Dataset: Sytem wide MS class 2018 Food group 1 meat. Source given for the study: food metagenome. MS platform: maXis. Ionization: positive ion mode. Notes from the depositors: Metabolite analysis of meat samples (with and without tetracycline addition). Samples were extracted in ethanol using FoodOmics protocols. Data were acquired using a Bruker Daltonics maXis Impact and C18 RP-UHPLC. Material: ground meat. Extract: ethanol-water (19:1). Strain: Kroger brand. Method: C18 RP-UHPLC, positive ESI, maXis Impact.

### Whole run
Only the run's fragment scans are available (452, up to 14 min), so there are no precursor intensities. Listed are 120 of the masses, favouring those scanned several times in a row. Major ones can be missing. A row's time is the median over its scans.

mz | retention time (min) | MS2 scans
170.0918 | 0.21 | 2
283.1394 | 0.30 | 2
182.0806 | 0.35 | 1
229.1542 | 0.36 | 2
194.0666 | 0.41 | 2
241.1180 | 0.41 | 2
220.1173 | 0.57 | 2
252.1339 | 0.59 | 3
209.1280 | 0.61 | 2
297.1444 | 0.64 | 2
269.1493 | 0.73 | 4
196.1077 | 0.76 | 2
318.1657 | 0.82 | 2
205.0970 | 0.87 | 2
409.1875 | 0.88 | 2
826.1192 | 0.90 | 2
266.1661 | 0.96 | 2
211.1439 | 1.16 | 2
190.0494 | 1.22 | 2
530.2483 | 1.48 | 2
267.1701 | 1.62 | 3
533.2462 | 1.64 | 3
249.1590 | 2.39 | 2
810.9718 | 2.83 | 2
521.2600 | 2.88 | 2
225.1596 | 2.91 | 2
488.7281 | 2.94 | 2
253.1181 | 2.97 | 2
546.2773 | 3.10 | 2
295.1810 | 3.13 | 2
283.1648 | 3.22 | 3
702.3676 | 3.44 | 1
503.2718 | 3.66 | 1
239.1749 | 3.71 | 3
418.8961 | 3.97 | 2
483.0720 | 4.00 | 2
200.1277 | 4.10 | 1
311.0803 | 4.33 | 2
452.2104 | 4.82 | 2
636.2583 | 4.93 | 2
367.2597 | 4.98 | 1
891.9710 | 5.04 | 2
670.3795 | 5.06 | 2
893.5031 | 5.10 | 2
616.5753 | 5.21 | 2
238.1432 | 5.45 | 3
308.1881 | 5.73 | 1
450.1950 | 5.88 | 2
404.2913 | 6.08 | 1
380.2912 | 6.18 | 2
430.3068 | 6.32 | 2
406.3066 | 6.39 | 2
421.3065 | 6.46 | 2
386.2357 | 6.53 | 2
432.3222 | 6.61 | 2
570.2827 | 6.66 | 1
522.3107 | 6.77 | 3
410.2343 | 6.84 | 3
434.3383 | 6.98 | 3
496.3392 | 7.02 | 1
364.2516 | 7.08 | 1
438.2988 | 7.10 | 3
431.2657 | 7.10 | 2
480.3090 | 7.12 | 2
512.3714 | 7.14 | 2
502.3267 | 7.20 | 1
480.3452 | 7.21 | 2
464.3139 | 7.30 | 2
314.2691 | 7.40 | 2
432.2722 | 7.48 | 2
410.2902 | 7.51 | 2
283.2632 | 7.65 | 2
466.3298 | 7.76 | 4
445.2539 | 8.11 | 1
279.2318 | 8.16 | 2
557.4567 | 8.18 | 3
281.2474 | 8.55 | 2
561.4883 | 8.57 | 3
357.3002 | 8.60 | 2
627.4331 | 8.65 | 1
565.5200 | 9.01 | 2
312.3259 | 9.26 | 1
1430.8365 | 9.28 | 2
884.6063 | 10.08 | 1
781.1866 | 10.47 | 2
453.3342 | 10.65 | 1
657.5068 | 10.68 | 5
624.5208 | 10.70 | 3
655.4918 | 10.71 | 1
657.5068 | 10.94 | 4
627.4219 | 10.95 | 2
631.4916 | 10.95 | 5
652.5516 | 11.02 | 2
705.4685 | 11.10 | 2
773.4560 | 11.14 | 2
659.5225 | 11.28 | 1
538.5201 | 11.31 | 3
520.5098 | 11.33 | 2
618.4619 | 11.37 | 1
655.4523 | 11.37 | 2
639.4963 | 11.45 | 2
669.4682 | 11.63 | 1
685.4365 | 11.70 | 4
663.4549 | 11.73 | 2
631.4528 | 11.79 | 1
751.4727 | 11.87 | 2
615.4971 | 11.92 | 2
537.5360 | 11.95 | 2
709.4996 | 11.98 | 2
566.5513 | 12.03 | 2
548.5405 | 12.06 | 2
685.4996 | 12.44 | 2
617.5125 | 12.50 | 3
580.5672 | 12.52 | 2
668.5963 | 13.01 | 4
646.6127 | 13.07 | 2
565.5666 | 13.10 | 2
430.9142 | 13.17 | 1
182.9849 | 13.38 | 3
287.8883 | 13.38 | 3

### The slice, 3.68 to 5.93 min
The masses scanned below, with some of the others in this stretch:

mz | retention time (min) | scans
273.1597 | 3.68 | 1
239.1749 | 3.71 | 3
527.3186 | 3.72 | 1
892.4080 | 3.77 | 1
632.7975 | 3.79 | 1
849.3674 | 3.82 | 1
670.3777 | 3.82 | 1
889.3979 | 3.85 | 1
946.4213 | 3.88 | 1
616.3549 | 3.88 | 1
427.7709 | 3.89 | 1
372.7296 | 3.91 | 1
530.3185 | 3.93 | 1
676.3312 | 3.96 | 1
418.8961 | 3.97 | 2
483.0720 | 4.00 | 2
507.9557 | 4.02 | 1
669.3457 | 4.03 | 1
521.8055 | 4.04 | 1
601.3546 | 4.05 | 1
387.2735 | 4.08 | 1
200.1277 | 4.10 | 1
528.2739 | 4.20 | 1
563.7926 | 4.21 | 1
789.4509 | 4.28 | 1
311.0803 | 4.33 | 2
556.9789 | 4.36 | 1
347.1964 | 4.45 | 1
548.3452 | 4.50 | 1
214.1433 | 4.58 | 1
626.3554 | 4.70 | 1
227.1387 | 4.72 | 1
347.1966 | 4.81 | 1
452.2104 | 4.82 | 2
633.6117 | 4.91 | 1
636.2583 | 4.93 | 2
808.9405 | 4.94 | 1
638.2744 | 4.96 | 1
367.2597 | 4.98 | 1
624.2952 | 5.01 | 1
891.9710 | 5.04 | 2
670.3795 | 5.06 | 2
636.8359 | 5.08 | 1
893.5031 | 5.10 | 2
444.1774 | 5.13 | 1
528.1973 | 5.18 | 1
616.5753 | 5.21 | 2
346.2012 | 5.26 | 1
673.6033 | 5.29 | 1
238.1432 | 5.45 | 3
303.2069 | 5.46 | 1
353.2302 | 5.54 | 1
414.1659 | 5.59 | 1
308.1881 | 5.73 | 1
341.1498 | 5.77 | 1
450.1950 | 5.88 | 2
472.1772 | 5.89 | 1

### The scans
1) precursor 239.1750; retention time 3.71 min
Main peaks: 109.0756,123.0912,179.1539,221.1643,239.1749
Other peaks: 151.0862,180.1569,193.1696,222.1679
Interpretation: Ion C13H23N2O2+, likely [M+H]+ of C13H22N2O2; structure open.
Peak assignments: 109.0756 C6H9N2+ | 123.0912 C7H11N2+ | 151.0862 C8H11N2O+ loss of C5H12O | 179.1539 C11H19N2+ loss of C2H4O2 | 221.1643 C13H21N2O+ loss of H2O | 239.1749 C13H23N2O2+ (precursor)

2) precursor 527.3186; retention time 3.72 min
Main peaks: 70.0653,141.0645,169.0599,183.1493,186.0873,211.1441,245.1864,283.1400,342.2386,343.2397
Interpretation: Tentative composition C24H43N6O7+. This scan alone may not settle the call.
Peak assignments: 70.0653 C4H8N+ | 169.0599 C7H9N2O3+ | 183.1493 C10H19N2O+ | 186.0873 C7H12N3O3+ | 211.1441 C11H19N2O2+ | 283.1400 C12H19N4O4+ | 342.2386 C17H32N3O4+

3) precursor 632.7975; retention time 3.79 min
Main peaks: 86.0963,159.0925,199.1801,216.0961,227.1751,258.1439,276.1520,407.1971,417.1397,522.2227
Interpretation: By mass alone: 86.0963 C5H12N+. Possible markers: 86.0963 (leucine or isoleucine immonium).

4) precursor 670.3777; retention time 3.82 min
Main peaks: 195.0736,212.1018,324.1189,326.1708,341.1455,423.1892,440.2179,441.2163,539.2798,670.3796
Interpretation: Tentative composition C30H52N7O10+.
Peak assignments: 212.1018 C9H14N3O3+ | 341.1455 C14H21N4O6+ | 423.1892 C21H29NO8+• | 539.2798 C24H39N6O8+ | 670.3796 C30H52N7O10+ (precursor)

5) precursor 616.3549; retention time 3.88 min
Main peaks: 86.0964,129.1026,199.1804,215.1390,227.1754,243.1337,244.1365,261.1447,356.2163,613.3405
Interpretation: Tentative composition C28H50N5O10+.
Peak assignments: 86.0964 C5H12N+ | 129.1026 C6H13N2O+ | 199.1804 C11H23N2O+ | 215.1390 C10H19N2O3+ | 227.1754 C12H23N2O2+ | 243.1337 C11H19N2O4+ | 261.1447 C11H21N2O5+ | 356.2163 C17H30N3O5+

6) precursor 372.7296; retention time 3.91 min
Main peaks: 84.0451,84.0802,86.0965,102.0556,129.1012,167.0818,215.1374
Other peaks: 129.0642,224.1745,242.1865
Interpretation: By mass alone: 86.0965 C5H12N+, 84.0802 C5H10N+. Possible markers: 86.0965 (leucine or isoleucine immonium), 84.0802 (lysine or pipecolate immonium).

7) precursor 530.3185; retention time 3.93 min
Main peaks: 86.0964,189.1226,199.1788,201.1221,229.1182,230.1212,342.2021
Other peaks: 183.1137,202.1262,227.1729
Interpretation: Ion C24H44N5O8+, likely [M+H]+ of C24H43N5O8; structure open. Class: Polypeptides.
Peak assignments: 86.0964 C5H12N+ | 189.1226 C8H17N2O3+ | 201.1221 C9H17N2O3+ | 229.1182 C10H17N2O4+ | 342.2021 C16H28N3O5+

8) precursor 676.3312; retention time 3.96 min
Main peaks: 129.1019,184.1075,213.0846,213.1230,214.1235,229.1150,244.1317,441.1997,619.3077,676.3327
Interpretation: By mass alone: 129.1019 C6H13N2O+.

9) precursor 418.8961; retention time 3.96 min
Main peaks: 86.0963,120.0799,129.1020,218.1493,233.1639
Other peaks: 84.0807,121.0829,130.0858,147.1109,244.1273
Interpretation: By mass alone: 130.0858 C6H12NO2+, 129.1020 C6H13N2O+, 120.0799 C8H10N+, 86.0963 C5H12N+, 84.0807 C5H10N+. Possible markers: 120.0799 (phenylalanine immonium).

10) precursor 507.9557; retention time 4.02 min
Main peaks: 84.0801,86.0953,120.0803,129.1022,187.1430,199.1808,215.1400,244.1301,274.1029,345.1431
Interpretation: By mass alone: 129.1022 C6H13N2O+, 120.0803 C8H10N+, 84.0801 C5H10N+. Possible markers: 120.0803 (phenylalanine immonium), 84.0801 (lysine or pipecolate immonium).

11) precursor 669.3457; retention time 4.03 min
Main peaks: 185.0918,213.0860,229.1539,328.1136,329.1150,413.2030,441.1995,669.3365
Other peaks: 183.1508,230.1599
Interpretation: Ion C30H49N6O11+, likely [M+H]+ of C30H48N6O11; structure open.
Peak assignments: 185.0918 C8H13N2O3+ | 213.0860 C9H13N2O4+ | 229.1539 C11H21N2O3+ | 328.1136 C13H18N3O7+ | 413.2030 C18H29N4O7+ | 441.1995 C21H31NO9+• | 669.3365 C30H49N6O11+ (precursor)

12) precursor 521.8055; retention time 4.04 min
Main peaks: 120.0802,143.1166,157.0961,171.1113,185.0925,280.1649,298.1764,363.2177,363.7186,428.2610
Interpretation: By mass alone: 120.0802 C8H10N+. Possible markers: 120.0802 (phenylalanine immonium).

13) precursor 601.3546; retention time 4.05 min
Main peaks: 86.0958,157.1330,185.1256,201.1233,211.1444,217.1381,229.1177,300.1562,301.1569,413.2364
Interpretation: By mass alone: 157.1330 C8H17N2O+, 86.0958 C5H12N+.

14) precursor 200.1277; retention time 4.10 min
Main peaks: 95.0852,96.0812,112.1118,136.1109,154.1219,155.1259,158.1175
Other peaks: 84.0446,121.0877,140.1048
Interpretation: Ion C10H18NO3+, likely [M+H]+ of C10H17NO3; structure open. Class: Carboxylic acids and derivatives.
Possible structures for C10H17NO3 [M+H]+ (probability): 0.45 3-methyl-2-[[(Z)-4-oxopent-2-en-2-yl]amino]butanoic acid, CC(=O)C=C(C)NC(C(=O)O)C(C)C | 0.55 not listed
Peak assignments: 84.0446 C4H6NO+ | 95.0852 C7H11+ | 96.0812 C6H10N+ | 112.1118 C7H14N+ loss of C3H4O3 | 136.1109 C9H14N+ loss of CH2O2 + H2O | 154.1219 C9H16NO+ loss of CH2O2 | 158.1175 C8H16NO2+ loss of C2H2O

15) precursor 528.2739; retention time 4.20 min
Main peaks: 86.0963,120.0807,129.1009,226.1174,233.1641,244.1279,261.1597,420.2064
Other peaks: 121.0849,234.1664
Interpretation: By mass alone: 120.0807 C8H10N+, 86.0963 C5H12N+. Possible markers: 120.0807 (phenylalanine immonium), 86.0963 (leucine or isoleucine immonium).

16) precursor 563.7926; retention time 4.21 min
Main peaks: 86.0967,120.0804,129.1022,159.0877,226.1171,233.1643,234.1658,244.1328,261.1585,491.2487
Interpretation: By mass alone: 129.1022 C6H13N2O+, 120.0804 C8H10N+, 86.0967 C5H12N+. Possible markers: 120.0804 (phenylalanine immonium), 86.0967 (leucine or isoleucine immonium).

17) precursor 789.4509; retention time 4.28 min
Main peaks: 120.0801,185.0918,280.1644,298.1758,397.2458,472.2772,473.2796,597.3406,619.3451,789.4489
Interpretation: Ion C38H61N8O10+, likely [M+H]+ of C38H60N8O10; structure open. Class: Polypeptides.
Peak assignments: 120.0801 C8H10N+ | 185.0918 C8H13N2O3+ | 280.1644 C14H22N3O3+ | 397.2458 C20H29N8O+ | 789.4489 C38H61N8O10+ (precursor)

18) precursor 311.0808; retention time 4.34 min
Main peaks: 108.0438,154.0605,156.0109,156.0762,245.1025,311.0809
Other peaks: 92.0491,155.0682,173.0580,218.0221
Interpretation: Likely Sulfadimethoxine, COc1cc(NS(=O)(=O)c2ccc(N)cc2)nc(OC)n1 (C12H14N4O4S, [M+H]+). Class: Benzene and substituted derivatives.
Possible structures for C12H14N4O4S [M+H]+ (probability): 0.79 Sulfadimethoxine, COc1cc(NS(=O)(=O)c2ccc(N)cc2)nc(OC)n1 | 0.09 sulphamoprine, COc1cc(OC)nc(NS(=O)(=O)c2ccc(N)cc2)n1 | 0.05 Sulfadoxine, COc1ncnc(NS(=O)(=O)c2ccc(N)cc2)c1OC | 0.07 not listed
Peak assignments: 92.0491 C6H6N+ (*c1ccc(N)cc1) | 108.0438 C6H6NO+ | 154.0605 C6H8N3O2+ (*Nc1cc(OC)nc(OC)n1) | 156.0109 C6H6NO2S+ (*S(=O)(=O)c1ccc(N)cc1) | 156.0762 C6H10N3O2+ (*Nc1cc(OC)nc(OC)n1) | 218.0221 C6H8N3O4S+ (*S(=O)(=O)Nc1cc(OC)nc(OC)n1) | 245.1025 C12H13N4O2+ loss of H2O2S | 311.0809 C12H15N4O4S+ (precursor)

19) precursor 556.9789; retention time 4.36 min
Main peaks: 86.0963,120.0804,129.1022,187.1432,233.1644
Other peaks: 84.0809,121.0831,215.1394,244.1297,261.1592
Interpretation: By mass alone: 129.1022 C6H13N2O+, 120.0804 C8H10N+, 86.0963 C5H12N+, 84.0809 C5H10N+. Possible markers: 120.0804 (phenylalanine immonium), 86.0963 (leucine or isoleucine immonium).

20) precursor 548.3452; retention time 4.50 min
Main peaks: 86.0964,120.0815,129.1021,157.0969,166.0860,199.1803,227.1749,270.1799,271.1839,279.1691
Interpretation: Ion C28H46N5O6+, likely [M+H]+ of C28H45N5O6; structure open.
Peak assignments: 86.0964 C5H12N+ | 129.1021 C6H13N2O+ | 157.0969 C7H13N2O2+ | 166.0860 C9H12NO2+ | 199.1803 C11H23N2O+ | 227.1749 C12H23N2O2+ | 270.1799 C13H24N3O3+ | 279.1691 C15H23N2O3+

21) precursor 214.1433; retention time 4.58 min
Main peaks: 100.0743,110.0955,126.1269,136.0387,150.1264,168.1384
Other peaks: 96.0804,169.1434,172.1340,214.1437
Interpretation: Ion C11H20NO3+, likely [M+H]+ of C11H19NO3; structure open. Class: Carboxylic acids and derivatives. This scan alone may not settle the call.
Possible structures for C11H19NO3 [M+H]+ (probability): 0.43 4-methyl-2-[[(Z)-4-oxopent-2-en-2-yl]amino]pentanoic acid, CC(=O)C=C(C)NC(CC(C)C)C(=O)O | 0.05 2-acetamido-3-propylhex-2-enoic acid, CCCC(CCC)=C(NC(C)=O)C(=O)O | 0.03 N-methyl-N-[(3R)-5-methyl-2-oxohexan-3-yl]-2-oxopropanamide, CC(=O)C(=O)N(C)C(CC(C)C)C(C)=O | 0.49 not listed
Peak assignments: 96.0804 C6H10N+ | 110.0955 C7H12N+ | 126.1269 C8H16N+ loss of C3H4O3 | 150.1264 C10H16N+ loss of CH2O2 + H2O | 168.1384 C10H18NO+ loss of CH2O2 | 214.1437 C11H20NO3+ (precursor)

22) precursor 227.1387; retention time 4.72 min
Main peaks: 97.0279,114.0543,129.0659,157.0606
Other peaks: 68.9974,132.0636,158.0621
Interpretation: [M+H]+ of C11H18N2O3; best candidate, uncertain: pentobarbital, CCCC(C)C1(CC)C(=O)NC(=O)NC1=O. Class: Azolidines.
Possible structures for C11H18N2O3 [M+H]+ (probability): 0.58 pentobarbital, CCCC(C)C1(CC)C(=O)NC(=O)NC1=O | 0.06 5-ethyl-5-pentan-3-yl-1,3-diazinane-2,4,6-trione, CCC(CC)C1(CC)C(=O)NC(=O)NC1=O | 0.06 Amobarbital, CCC1(CCC(C)C)C(=O)N=C(O)NC1=O | 0.05 5-ethyl-1-pentan-2-yl-1,3-diazinane-2,4,6-trione, CCCC(C)N1C(=O)NC(=O)C(CC)C1=O | 0.25 not listed
Peak assignments: 68.9974 C3HO2+ | 97.0279 C5H5O2+ | 114.0543 C5H8NO2+ | 129.0659 C5H9N2O2+ loss of C6H10O | 157.0606 C6H9N2O3+ loss of C5H10

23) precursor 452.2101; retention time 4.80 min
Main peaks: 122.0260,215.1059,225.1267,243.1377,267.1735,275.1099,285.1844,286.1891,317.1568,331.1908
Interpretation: Ion C23H34NO6S+, likely [M+H]+ of C23H33NO6S; structure open. Class: Prenol lipids.
Peak assignments: 122.0260 C3H8NO2S+ | 215.1059 C14H15O2+ | 225.1267 C16H17O+ | 243.1377 C16H19O2+ | 267.1735 C19H23O+ | 275.1099 C16H19O2S+ | 285.1844 C19H25O2+ | 317.1568 C19H25O2S+ | 331.1908 C20H27O4+

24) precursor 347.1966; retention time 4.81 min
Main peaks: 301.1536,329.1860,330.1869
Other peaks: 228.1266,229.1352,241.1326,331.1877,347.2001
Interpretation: Ion C19H27N2O4+, likely [M+H]+ of C19H26N2O4; structure open.
Possible structures for C19H26N2O4 [M+H]+ (probability): 0.36 CCOC(=O)C1CCN(CC(O)c2c[nH]c3ccc(OC)cc23)CC1 | 0.04 OC1(c2ccc(N3CC4CCC(C3)O4)cn2)CCC2(CC1)OCCO2 | 0.60 not listed
Peak assignments: 241.1326 C15H17N2O+ | 301.1536 C17H21N2O3+ loss of C2H6O | 329.1860 C19H25N2O3+ loss of H2O

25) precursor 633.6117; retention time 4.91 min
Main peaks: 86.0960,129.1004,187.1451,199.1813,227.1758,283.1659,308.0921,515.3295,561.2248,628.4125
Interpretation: By mass alone: 86.0960 C5H12N+. Possible markers: 86.0960 (leucine or isoleucine immonium).

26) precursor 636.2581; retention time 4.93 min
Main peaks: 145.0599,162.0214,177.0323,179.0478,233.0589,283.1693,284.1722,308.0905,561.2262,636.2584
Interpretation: Tentative composition C30H42N3O10S+. Class: Carboxylic acids and derivatives.
Peak assignments: 145.0599 C5H9N2O3+ | 162.0214 C5H8NO3S+ | 283.1693 C19H23O2+ | 561.2262 C28H37N2O8S+ loss of C2H5NO2 | 636.2584 C30H42N3O10S+ (precursor)

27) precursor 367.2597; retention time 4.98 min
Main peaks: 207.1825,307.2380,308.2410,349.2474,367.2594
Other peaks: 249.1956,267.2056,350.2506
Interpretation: Best formula C20H34N2O4 as [M+H]+; not identified further.
Peak assignments: 249.1956 C15H25N2O+ | 267.2056 C15H27N2O2+ | 307.2380 C18H31N2O2+ loss of C2H4O2 | 349.2474 C20H33N2O3+ loss of H2O | 367.2594 C20H35N2O4+ (precursor)

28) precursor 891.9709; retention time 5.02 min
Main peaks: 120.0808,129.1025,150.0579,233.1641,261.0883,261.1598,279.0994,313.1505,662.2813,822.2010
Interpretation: By mass alone: 129.1025 C6H13N2O+, 120.0808 C8H10N+. Possible markers: 120.0808 (phenylalanine immonium).

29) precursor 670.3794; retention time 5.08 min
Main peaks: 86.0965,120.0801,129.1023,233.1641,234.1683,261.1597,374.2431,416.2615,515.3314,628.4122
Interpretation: By mass alone: 129.1023 C6H13N2O+, 120.0801 C8H10N+, 86.0965 C5H12N+. Possible markers: 120.0801 (phenylalanine immonium), 86.0965 (leucine or isoleucine immonium).

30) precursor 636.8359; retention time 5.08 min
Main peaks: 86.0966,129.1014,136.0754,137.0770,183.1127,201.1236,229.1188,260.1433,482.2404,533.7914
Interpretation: By mass alone: 136.0754 C8H10NO+, 86.0966 C5H12N+. Possible markers: 136.0754 (tyrosine immonium), 86.0966 (leucine or isoleucine immonium).

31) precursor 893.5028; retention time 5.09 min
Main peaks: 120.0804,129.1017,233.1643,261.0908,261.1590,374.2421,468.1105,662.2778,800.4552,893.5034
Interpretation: By mass alone: 129.1017 C6H13N2O+, 120.0804 C8H10N+. Possible markers: 120.0804 (phenylalanine immonium).

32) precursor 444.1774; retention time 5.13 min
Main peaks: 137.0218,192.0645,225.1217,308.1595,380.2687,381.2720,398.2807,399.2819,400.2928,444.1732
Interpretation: Tentative composition C22H26N3O7+. Much of the strong signal is not assigned to this ion.

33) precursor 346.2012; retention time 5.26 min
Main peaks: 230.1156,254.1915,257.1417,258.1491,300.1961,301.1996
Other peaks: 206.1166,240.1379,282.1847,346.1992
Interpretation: Composition C20H28NO4+; not identified further.
Peak assignments: 206.1166 C12H16NO2+ | 240.1379 C16H18NO+ | 258.1491 C16H20NO2+ loss of C4H8O2 | 282.1847 C19H24NO+ loss of CH2O2 + H2O | 300.1961 C19H26NO2+ loss of CH2O2 | 346.1992 C20H28NO4+ (precursor)

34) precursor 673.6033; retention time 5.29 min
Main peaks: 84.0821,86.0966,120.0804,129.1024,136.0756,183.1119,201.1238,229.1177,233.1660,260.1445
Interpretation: By mass alone: 136.0756 C8H10NO+, 129.1024 C6H13N2O+, 120.0804 C8H10N+, 86.0966 C5H12N+. Possible markers: 136.0756 (tyrosine immonium), 120.0804 (phenylalanine immonium), 86.0966 (leucine or isoleucine immonium).

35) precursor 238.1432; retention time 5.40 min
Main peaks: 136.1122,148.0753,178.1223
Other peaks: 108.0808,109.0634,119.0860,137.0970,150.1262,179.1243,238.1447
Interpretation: Ion C13H20NO3+, likely [M+H]+ of C13H19NO3; structure open.
Peak assignments: 119.0860 C9H11+ | 136.1122 C9H14N+ | 148.0753 C9H10NO+ loss of C4H10O2 | 178.1223 C11H16NO+ loss of C2H4O2 | 238.1447 C13H20NO3+ (precursor)

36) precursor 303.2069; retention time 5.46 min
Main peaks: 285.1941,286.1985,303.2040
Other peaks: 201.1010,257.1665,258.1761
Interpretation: Ion C18H27N2O2+, likely [M+H]+ of C18H26N2O2; structure open.

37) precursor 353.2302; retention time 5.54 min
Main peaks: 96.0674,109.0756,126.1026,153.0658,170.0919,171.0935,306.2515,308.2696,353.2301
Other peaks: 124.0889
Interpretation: By mass alone: 170.0919 C7H12N3O2+, 153.0658 C7H9N2O2+, 109.0756 C6H9N2+.

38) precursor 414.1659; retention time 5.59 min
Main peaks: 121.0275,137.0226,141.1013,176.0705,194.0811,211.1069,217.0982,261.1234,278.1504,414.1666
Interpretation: Ion C21H24N3O6+, likely [M+H]+ of C21H23N3O6; structure open. Class: Benzene and substituted derivatives.
Possible structures for C21H23N3O6 [M+H]+ (probability): 0.21 CC1OC(c2ccccc2O)=NC1C(=O)NCCCNC(=O)c1cccc(O)c1O (in silico) | 0.79 not listed
Peak assignments: 121.0275 C7H5O2+ | 137.0226 C7H5O3+ | 141.1013 C7H13N2O+ | 176.0705 C10H10NO2+ | 194.0811 C10H12NO3+ | 211.1069 C10H15N2O3+ | 261.1234 C14H17N2O3+ | 414.1666 C21H24N3O6+ (precursor)

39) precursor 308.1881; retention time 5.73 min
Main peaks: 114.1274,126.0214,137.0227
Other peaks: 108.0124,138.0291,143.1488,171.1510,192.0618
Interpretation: By mass alone: 114.1274 C7H16N+.

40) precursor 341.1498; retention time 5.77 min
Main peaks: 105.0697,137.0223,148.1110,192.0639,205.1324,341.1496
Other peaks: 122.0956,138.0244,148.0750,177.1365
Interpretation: Ion C19H21N2O4+, likely [M+H]+ of C19H20N2O4; structure open. Class: Carboxylic acids and derivatives.
Peak assignments: 105.0697 C8H9+ | 137.0223 C7H5O3+ | 148.1110 C10H14N+ | 205.1324 C12H17N2O+ | 341.1496 C19H21N2O4+ (precursor)

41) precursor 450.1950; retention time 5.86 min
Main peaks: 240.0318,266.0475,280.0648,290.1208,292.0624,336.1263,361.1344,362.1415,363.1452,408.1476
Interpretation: Tentative composition C23H32NO6S+.
Peak assignments: 240.0318 C10H10NO4S+ | 266.0475 C12H12NO4S+ | 290.1208 C16H20NO2S+ | 292.0624 C14H14NO4S+ | 336.1263 C17H22NO4S+ | 361.1344 C19H23NO4S+• | 362.1415 C19H24NO4S+ loss of C4H8O2 | 408.1476 C20H26NO6S+ loss of C3H6

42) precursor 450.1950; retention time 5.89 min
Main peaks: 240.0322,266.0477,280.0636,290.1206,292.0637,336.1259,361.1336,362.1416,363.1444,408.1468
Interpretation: Tentative composition C23H32NO6S+.
Peak assignments: 240.0322 C10H10NO4S+ | 266.0477 C12H12NO4S+ | 280.0636 C13H14NO4S+ | 290.1206 C16H20NO2S+ | 292.0637 C14H14NO4S+ | 336.1259 C17H22NO4S+ | 361.1336 C19H23NO4S+• | 362.1416 C19H24NO4S+ loss of C4H8O2 | 408.1468 C20H26NO6S+ loss of C3H6

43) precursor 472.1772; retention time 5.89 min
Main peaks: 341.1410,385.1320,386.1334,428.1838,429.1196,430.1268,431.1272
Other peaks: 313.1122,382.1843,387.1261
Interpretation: Tentative composition C23H31NNaO6S+. Another ion of the same compound would help confirm this.
Peak assignments: 341.1410 C17H25O5S+ | 387.1261 C21H23O5S+ | 428.1838 C22H31NNaO4S+ loss of CO2 | 429.1196 C20H24NNaO6S+• | 430.1268 C20H25NNaO6S+ loss of C3H6

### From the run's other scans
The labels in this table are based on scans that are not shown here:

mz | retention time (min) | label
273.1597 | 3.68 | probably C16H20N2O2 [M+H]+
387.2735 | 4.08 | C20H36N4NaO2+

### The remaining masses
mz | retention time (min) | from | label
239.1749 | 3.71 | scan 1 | probably C13H22N2O2 [M+H]+
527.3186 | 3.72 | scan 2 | tentatively C24H43N6O7+
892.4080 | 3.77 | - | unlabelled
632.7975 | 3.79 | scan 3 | unlabelled
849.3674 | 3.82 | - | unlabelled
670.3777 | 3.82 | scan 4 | tentatively C30H52N7O10+
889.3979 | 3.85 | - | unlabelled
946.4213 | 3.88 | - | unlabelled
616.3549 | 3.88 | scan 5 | tentatively C28H50N5O10+
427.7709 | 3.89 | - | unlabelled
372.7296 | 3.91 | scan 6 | unlabelled
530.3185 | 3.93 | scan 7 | probably C24H43N5O8 [M+H]+
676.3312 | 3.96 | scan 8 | unlabelled
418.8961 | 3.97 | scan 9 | unlabelled
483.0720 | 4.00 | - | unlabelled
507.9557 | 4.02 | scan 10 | unlabelled
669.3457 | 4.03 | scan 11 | probably C30H48N6O11 [M+H]+
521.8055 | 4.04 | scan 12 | unlabelled
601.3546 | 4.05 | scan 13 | unlabelled
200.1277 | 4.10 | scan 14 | probably C10H17NO3 [M+H]+
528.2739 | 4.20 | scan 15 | unlabelled
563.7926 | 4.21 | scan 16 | unlabelled
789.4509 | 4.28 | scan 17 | probably C38H60N8O10 [M+H]+
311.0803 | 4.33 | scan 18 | likely Sulfadimethoxine, C12H14N4O4S [M+H]+, often an added standard
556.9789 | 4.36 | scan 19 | unlabelled
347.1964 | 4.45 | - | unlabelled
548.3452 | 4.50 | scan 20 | probably C28H45N5O6 [M+H]+
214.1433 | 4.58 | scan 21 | probably C11H19NO3 [M+H]+
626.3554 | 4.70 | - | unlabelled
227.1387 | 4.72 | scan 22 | tentatively pentobarbital, C11H18N2O3 [M+H]+
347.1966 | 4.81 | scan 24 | probably C19H26N2O4 [M+H]+
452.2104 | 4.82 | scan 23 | probably C23H33NO6S [M+H]+
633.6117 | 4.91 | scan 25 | unlabelled
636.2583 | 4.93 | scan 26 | tentatively C30H42N3O10S+
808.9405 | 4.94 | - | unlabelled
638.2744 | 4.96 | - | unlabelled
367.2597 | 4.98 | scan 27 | probably C20H34N2O4 [M+H]+
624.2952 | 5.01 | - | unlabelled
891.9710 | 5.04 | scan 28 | unlabelled
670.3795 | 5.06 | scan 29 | unlabelled
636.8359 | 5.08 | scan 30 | unlabelled
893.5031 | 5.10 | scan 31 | unlabelled
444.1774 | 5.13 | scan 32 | tentatively C22H26N3O7+ (the spectrum may be mixed)
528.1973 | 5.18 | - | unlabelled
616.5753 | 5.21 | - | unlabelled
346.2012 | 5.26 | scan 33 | C20H28NO4+
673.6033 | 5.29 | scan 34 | unlabelled
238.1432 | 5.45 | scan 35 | probably C13H19NO3 [M+H]+
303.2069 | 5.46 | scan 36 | probably C18H26N2O2 [M+H]+
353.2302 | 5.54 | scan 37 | unlabelled
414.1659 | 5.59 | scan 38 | probably C21H23N3O6 [M+H]+
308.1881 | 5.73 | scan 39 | unlabelled
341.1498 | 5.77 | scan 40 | probably C19H20N2O4 [M+H]+
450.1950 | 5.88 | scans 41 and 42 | tentatively C23H32NO6S+
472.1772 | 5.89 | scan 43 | tentatively C23H31NNaO6S+